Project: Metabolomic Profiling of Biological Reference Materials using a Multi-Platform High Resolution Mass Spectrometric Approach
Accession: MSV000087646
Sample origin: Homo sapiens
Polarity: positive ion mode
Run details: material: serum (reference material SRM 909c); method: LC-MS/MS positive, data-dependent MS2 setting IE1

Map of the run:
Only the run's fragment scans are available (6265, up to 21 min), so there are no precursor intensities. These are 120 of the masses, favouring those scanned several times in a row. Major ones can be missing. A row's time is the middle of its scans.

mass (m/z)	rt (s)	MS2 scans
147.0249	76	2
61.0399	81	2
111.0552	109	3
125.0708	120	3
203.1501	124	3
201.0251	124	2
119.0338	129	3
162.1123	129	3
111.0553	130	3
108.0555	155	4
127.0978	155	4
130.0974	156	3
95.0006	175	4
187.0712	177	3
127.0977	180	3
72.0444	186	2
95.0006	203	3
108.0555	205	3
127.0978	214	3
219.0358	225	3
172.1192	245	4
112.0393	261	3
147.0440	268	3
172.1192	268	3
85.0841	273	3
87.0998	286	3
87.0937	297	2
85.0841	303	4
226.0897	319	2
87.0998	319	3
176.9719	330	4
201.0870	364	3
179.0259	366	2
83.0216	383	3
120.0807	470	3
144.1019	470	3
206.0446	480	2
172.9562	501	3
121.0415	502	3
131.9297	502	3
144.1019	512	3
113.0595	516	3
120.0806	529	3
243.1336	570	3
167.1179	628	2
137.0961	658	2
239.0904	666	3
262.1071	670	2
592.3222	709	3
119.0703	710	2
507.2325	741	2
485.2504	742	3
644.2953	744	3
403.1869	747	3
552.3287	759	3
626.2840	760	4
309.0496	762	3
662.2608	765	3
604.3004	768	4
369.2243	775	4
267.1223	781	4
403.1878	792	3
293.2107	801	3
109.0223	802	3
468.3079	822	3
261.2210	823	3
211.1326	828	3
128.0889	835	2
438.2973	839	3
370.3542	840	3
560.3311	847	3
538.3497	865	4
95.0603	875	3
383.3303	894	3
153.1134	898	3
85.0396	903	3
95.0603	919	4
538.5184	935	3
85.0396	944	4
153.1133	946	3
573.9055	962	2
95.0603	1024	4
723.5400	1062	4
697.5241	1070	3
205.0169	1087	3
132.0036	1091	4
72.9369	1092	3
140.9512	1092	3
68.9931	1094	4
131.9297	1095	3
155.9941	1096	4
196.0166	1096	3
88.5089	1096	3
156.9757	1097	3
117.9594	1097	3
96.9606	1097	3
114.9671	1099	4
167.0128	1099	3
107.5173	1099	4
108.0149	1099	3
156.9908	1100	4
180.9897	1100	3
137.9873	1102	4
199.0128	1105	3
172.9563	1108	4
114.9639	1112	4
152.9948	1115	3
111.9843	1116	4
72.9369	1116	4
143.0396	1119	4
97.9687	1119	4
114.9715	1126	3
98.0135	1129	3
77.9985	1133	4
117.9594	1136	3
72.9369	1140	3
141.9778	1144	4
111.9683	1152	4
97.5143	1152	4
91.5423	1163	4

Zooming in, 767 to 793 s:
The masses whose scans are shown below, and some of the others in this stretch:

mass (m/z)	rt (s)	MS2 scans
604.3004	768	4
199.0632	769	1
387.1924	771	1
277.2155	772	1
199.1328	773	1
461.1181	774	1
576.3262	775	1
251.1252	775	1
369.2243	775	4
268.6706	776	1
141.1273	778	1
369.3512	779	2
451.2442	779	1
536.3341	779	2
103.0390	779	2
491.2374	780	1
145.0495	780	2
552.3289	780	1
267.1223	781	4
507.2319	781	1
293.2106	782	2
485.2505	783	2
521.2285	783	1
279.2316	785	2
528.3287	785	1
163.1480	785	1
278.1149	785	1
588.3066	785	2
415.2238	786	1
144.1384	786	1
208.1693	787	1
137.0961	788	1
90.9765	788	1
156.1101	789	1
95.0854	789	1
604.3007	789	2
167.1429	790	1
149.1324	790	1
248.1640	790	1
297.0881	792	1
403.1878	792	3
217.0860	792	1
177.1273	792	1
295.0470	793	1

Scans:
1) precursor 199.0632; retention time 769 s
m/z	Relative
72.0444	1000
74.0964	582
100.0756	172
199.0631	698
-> [M+H]+ of C9H11ClN2O, probably Monuron, CN(C)C(=O)Nc1ccc(Cl)cc1. Estimated probability 0.75.
Structure candidates for C9H11ClN2O [M+H]+, most likely first: Monuron, CN(C)C(=O)Nc1ccc(Cl)cc1, p=0.75; 3-(3-chlorophenyl)-1,1-dimethylurea, CN(C)C(=O)Nc1cccc(Cl)c1, p=0.13; something else, p=0.12
Peak assignments: m/z 72.0444 C3H6NO+; m/z 100.0756 C5H10NO+ (loss of C4H2ClN); m/z 199.0631 precursor

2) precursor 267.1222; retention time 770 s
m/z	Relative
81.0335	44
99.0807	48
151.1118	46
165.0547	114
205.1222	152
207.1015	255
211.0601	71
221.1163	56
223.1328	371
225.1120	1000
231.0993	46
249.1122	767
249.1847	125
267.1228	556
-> The ion is C14H19O5+. Estimated probability 1.00.
Peak assignments: m/z 81.0335 C5H5O+; m/z 99.0807 C6H11O+; m/z 151.1118 C10H15O+; m/z 165.0547 C9H9O3+; m/z 205.1222 C13H17O2+ (loss of CH2O3); m/z 207.1015 C12H15O3+ (loss of C2H4O2); m/z 211.0601 C10H11O5+ (loss of C4H8); m/z 221.1163 C13H17O3+ (loss of CH2O2); m/z 223.1328 C13H19O3+ (loss of CO2); m/z 225.1120 C12H17O4+ (loss of C2H2O); m/z 249.1122 C14H17O4+ (loss of H2O); m/z 267.1228 precursor

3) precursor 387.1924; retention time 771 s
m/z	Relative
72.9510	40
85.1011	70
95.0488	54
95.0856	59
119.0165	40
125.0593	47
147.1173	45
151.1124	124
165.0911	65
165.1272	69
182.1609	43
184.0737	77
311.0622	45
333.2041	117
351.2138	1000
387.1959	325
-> Ion formula probably C18H33ClNaO5+. Estimated probability 0.58.
Peak assignments: m/z 85.1011 C6H13+; m/z 95.0488 C6H7O+; m/z 95.0856 C7H11+; m/z 125.0593 C7H9O2+; m/z 147.1173 C11H15+; m/z 151.1124 C10H15O+; m/z 165.0911 C10H13O2+; m/z 165.1272 C11H17O+; m/z 351.2138 C18H32NaO5+ (loss of HCl)

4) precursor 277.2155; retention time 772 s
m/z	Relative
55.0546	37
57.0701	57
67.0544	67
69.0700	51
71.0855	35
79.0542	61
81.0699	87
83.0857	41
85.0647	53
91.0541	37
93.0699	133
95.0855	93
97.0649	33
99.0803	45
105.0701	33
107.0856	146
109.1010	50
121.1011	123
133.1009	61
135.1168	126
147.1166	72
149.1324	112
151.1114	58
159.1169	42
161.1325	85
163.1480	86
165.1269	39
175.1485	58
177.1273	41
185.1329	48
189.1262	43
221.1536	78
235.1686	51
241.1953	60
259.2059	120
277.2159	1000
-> The ion is C18H29O2+. Estimated probability 1.00.
Peak assignments: m/z 55.0546 C4H7+; m/z 57.0701 C4H9+; m/z 67.0544 C5H7+; m/z 69.0700 C5H9+; m/z 71.0855 C5H11+; m/z 79.0542 C6H7+; m/z 81.0699 C6H9+; m/z 83.0857 C6H11+; m/z 85.0647 C5H9O+; m/z 91.0541 C7H7+; m/z 93.0699 C7H9+; m/z 95.0855 C7H11+; m/z 97.0649 C6H9O+; m/z 99.0803 C6H11O+; m/z 105.0701 C8H9+; m/z 107.0856 C8H11+; m/z 109.1010 C8H13+; m/z 121.1011 C9H13+; m/z 133.1009 C10H13+; m/z 135.1168 C10H15+; m/z 147.1166 C11H15+; m/z 149.1324 C11H17+; m/z 151.1114 C10H15O+; m/z 159.1169 C12H15+; m/z 161.1325 C12H17+; m/z 163.1480 C12H19+; m/z 165.1269 C11H17O+; m/z 175.1485 C13H19+; m/z 177.1273 C12H17O+; m/z 221.1536 C14H21O2+ (loss of C4H8); m/z 235.1686 C15H23O2+ (loss of C3H6); m/z 241.1953 C18H25+ (loss of 2 H2O); m/z 259.2059 C18H27O+ (loss of H2O); m/z 277.2159 precursor

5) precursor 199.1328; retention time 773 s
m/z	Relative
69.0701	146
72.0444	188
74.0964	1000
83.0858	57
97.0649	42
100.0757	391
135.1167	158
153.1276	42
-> The ion is C11H19O3+. Some main peaks are unassigned, so the spectrum may be mixed.

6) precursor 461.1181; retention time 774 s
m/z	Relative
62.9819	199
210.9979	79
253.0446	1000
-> Candidate ion formulas, none certain: C21H21N2O10+, score 0.37.

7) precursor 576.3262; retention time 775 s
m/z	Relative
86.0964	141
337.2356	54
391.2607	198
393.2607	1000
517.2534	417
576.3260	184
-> C26H52NNaO9P+; most likely C26H52NO9P as [M+Na]+. No structure assigned. Estimated probability 0.98.
Structure candidates for C26H52NO9P [M+Na]+, most likely first: CC(=O)OC(COCCCCCCCCCCCCCCCC(=O)O)COP(=O)([O-])OCC[N+](C)(C)C, p=0.13; something else, p=0.87
Peak assignments: m/z 86.0964 C5H12N+; m/z 337.2356 C18H34NaO4+; m/z 393.2607 C21H38NaO5+; m/z 517.2534 C23H43NaO9P+ (loss of C3H9N); m/z 576.3260 precursor

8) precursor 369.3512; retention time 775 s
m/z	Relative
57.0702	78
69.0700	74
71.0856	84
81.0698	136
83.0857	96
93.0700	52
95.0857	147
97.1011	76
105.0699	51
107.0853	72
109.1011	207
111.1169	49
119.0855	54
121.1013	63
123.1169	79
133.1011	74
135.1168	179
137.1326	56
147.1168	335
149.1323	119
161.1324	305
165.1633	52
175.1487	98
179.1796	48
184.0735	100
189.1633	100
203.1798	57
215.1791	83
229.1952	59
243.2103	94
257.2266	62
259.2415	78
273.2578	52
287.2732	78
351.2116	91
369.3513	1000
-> The ion is C27H45+. Estimated probability 1.00. Class: Steroids and steroid derivatives.
Peak assignments: m/z 57.0702 C4H9+; m/z 69.0700 C5H9+; m/z 71.0856 C5H11+; m/z 81.0698 C6H9+; m/z 83.0857 C6H11+; m/z 93.0700 C7H9+; m/z 95.0857 C7H11+; m/z 97.1011 C7H13+; m/z 105.0699 C8H9+; m/z 107.0853 C8H11+; m/z 109.1011 C8H13+; m/z 111.1169 C8H15+; m/z 119.0855 C9H11+; m/z 121.1013 C9H13+; m/z 123.1169 C9H15+; m/z 133.1011 C10H13+; m/z 135.1168 C10H15+; m/z 137.1326 C10H17+; m/z 147.1168 C11H15+; m/z 149.1323 C11H17+; m/z 161.1324 C12H17+; m/z 165.1633 C12H21+; m/z 175.1487 C13H19+; m/z 179.1796 C13H23+; m/z 189.1633 C14H21+; m/z 203.1798 C15H23+; m/z 215.1791 C16H23+; m/z 229.1952 C17H25+; m/z 243.2103 C18H27+; m/z 257.2266 C19H29+; m/z 259.2415 C19H31+; m/z 273.2578 C20H33+ (loss of C7H12); m/z 287.2732 C21H35+ (loss of C6H10); m/z 369.3513 precursor

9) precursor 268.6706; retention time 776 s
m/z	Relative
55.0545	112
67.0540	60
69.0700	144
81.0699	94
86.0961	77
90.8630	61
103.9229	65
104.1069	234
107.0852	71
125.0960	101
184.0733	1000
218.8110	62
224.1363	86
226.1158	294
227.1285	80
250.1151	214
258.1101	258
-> Small ions: 67.0540 C5H7+, 55.0545 C4H7+.

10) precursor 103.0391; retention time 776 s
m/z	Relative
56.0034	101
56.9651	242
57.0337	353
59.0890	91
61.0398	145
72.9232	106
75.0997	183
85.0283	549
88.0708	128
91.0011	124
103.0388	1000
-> C4H7O3+; most likely C4H6O3 as [M+H]+. No structure assigned.

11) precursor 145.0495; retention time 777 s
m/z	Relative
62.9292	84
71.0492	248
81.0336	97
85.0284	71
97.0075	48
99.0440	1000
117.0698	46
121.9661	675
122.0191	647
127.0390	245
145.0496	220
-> The ion is C6H9O4+. Estimated probability 0.99.
Peak assignments: m/z 71.0492 C4H7O+ (loss of C2H2O3); m/z 81.0336 C5H5O+ (loss of CH2O2 + H2O); m/z 85.0284 C4H5O2+ (loss of C2H4O2); m/z 99.0440 C5H7O2+ (loss of CH2O2); m/z 127.0390 C6H7O3+ (loss of H2O); m/z 145.0496 precursor

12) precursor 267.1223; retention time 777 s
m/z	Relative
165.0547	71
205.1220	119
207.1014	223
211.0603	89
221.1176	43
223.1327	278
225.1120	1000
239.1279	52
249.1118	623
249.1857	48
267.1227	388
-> The ion is C14H19O5+. Estimated probability 1.00.
Peak assignments: m/z 165.0547 C9H9O3+; m/z 205.1220 C13H17O2+ (loss of CH2O3); m/z 207.1014 C12H15O3+ (loss of C2H4O2); m/z 211.0603 C10H11O5+ (loss of C4H8); m/z 221.1176 C13H17O3+ (loss of CH2O2); m/z 223.1327 C13H19O3+ (loss of CO2); m/z 225.1120 C12H17O4+ (loss of C2H2O); m/z 239.1279 C13H19O4+ (loss of CO); m/z 249.1118 C14H17O4+ (loss of H2O); m/z 267.1227 precursor

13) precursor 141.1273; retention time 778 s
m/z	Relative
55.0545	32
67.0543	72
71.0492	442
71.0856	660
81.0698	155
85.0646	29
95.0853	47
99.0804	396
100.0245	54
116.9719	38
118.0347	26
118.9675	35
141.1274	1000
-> The ion is C9H17O+. Estimated probability 1.00.
Peak assignments: m/z 55.0545 C4H7+ (loss of C5H10O); m/z 67.0543 C5H7+ (loss of C4H10O); m/z 71.0492 C4H7O+ (loss of C5H10); m/z 71.0856 C5H11+ (loss of C4H6O); m/z 81.0698 C6H9+ (loss of C3H8O); m/z 85.0646 C5H9O+ (loss of C4H8); m/z 95.0853 C7H11+ (loss of C2H6O); m/z 99.0804 C6H11O+ (loss of C3H6); m/z 141.1274 precursor

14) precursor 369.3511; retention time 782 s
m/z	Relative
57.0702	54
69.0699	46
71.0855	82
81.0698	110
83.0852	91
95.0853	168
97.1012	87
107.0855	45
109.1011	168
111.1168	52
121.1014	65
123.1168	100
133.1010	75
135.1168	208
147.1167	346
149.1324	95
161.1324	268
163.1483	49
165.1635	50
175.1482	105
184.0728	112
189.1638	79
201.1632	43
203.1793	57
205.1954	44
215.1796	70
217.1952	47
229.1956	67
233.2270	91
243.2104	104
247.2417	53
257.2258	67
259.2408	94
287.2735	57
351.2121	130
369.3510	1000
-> Formula only (level 4): ion C27H45+; adduct uncertain.
Peak assignments: m/z 57.0702 C4H9+; m/z 69.0699 C5H9+; m/z 71.0855 C5H11+; m/z 81.0698 C6H9+; m/z 83.0852 C6H11+; m/z 95.0853 C7H11+; m/z 97.1012 C7H13+; m/z 107.0855 C8H11+; m/z 109.1011 C8H13+; m/z 111.1168 C8H15+; m/z 121.1014 C9H13+; m/z 123.1168 C9H15+; m/z 133.1010 C10H13+; m/z 135.1168 C10H15+; m/z 147.1167 C11H15+; m/z 149.1324 C11H17+; m/z 161.1324 C12H17+; m/z 163.1483 C12H19+; m/z 165.1635 C12H21+; m/z 175.1482 C13H19+; m/z 189.1638 C14H21+; m/z 201.1632 C15H21+; m/z 203.1793 C15H23+; m/z 205.1954 C15H25+; m/z 215.1796 C16H23+; m/z 217.1952 C16H25+; m/z 229.1956 C17H25+; m/z 233.2270 C17H29+; m/z 243.2104 C18H27+; m/z 247.2417 C18H31+; m/z 257.2258 C19H29+; m/z 287.2735 C21H35+ (loss of C6H10); m/z 369.3510 precursor

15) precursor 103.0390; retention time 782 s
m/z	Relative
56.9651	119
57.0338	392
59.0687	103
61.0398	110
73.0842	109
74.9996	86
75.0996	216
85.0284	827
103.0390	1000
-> C4H7O3+; most likely C4H6O3 as [M+H]+. No structure assigned. Estimated probability 0.96.
Structure candidates for C4H6O3 [M+H]+, most likely first: Acetoacetic acid, CC(=O)CC(=O)O, p=0.18; Succinic acid semialdehyde, O=CCCC(=O)O, p=0.11; 2-Oxobutyric acid, CCC(=O)C(=O)O, p=0.05; something else, p=0.66
Peak assignments: m/z 57.0338 C3H5O+ (loss of CH2O2); m/z 85.0284 C4H5O2+ (loss of H2O); m/z 103.0390 precursor

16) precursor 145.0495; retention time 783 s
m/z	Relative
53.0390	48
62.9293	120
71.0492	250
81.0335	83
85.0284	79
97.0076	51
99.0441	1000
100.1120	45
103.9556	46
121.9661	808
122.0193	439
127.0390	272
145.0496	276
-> The ion is C6H9O4+. Estimated probability 0.99.
Peak assignments: m/z 53.0390 C4H5+ (loss of C2H4O4); m/z 71.0492 C4H7O+ (loss of C2H2O3); m/z 81.0335 C5H5O+ (loss of CH2O2 + H2O); m/z 85.0284 C4H5O2+ (loss of C2H4O2); m/z 99.0441 C5H7O2+ (loss of CH2O2); m/z 127.0390 C6H7O3+ (loss of H2O); m/z 145.0496 precursor

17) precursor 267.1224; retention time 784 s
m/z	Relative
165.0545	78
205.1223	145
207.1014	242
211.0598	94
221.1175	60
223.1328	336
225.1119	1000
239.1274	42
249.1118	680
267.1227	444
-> The ion is C14H19O5+. Estimated probability 1.00.
Peak assignments: m/z 165.0545 C9H9O3+; m/z 205.1223 C13H17O2+ (loss of CH2O3); m/z 207.1014 C12H15O3+ (loss of C2H4O2); m/z 211.0598 C10H11O5+ (loss of C4H8); m/z 221.1175 C13H17O3+ (loss of CH2O2); m/z 223.1328 C13H19O3+ (loss of CO2); m/z 225.1119 C12H17O4+ (loss of C2H2O); m/z 239.1274 C13H19O4+ (loss of CO); m/z 249.1118 C14H17O4+ (loss of H2O); m/z 267.1227 precursor

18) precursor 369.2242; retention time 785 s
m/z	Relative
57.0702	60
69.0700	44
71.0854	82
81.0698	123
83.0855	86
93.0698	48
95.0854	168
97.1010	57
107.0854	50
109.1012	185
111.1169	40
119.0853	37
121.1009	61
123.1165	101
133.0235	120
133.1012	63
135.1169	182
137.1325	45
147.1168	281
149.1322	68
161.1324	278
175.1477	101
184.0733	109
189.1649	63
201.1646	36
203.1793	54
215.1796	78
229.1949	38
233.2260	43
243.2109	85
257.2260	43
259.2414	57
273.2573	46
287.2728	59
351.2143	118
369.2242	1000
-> Candidate ion formulas, none certain: C18H34NaO6+, score 0.22; C24H33OS+, score 0.16. Precursor loses H2O to 351.2143. Small ions: 161.1324 C12H17+, 149.1322 C11H17+, 147.1168 C11H15+, 137.1325 C10H17+, 135.1169 C10H15+, 133.1012 C10H13+, 123.1165 C9H15+, 121.1009 C9H13+, 119.0853 C9H11+, 111.1169 C8H15+, 109.1012 C8H13+, 107.0854 C8H11+, 97.1010 C7H13+, 95.0854 C7H11+, 93.0698 C7H9+, 83.0855 C6H11+, 81.0698 C6H9+, 71.0854 C5H11+, 69.0700 C5H9+, 57.0702 C4H9+.

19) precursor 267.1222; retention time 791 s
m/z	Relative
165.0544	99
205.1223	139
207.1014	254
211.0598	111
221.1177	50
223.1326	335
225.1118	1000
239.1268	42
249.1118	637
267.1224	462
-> The ion is C14H19O5+. Estimated probability 1.00.
Peak assignments: m/z 165.0544 C9H9O3+; m/z 205.1223 C13H17O2+ (loss of CH2O3); m/z 207.1014 C12H15O3+ (loss of C2H4O2); m/z 211.0598 C10H11O5+ (loss of C4H8); m/z 221.1177 C13H17O3+ (loss of CH2O2); m/z 223.1326 C13H19O3+ (loss of CO2); m/z 225.1118 C12H17O4+ (loss of C2H2O); m/z 239.1268 C13H19O4+ (loss of CO); m/z 249.1118 C14H17O4+ (loss of H2O); m/z 267.1224 precursor

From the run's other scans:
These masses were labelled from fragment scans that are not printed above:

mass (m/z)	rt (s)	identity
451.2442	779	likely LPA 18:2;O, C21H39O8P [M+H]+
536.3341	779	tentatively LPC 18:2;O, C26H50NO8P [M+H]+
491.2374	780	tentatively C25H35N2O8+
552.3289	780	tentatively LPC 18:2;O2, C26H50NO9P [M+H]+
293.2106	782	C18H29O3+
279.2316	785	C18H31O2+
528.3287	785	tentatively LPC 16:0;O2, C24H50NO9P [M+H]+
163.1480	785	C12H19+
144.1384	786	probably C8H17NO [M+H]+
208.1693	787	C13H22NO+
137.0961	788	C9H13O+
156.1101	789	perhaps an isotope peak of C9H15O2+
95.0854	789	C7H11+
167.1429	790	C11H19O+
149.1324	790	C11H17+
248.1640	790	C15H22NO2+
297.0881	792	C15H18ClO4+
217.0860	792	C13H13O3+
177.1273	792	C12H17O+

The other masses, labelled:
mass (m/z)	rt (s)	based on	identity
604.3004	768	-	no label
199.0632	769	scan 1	likely Monuron, C9H11ClN2O [M+H]+
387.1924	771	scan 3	tentatively C18H33ClNaO5+
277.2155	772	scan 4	C18H29O2+
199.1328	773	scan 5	probably C11H19O3+ (the spectrum may be mixed)
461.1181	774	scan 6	no label
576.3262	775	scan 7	probably C26H52NO9P [M+Na]+
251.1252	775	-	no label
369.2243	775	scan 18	no label
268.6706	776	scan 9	no label
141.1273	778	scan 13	C9H17O+
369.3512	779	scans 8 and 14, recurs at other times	C27H45+ (perhaps background, or a peak's tail)
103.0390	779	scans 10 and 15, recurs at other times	probably C4H6O3 [M+H]+ (perhaps background, or a peak's tail)
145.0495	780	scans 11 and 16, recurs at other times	C6H9O4+ (perhaps background, or a peak's tail)
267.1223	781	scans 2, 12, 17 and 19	C14H19O5+
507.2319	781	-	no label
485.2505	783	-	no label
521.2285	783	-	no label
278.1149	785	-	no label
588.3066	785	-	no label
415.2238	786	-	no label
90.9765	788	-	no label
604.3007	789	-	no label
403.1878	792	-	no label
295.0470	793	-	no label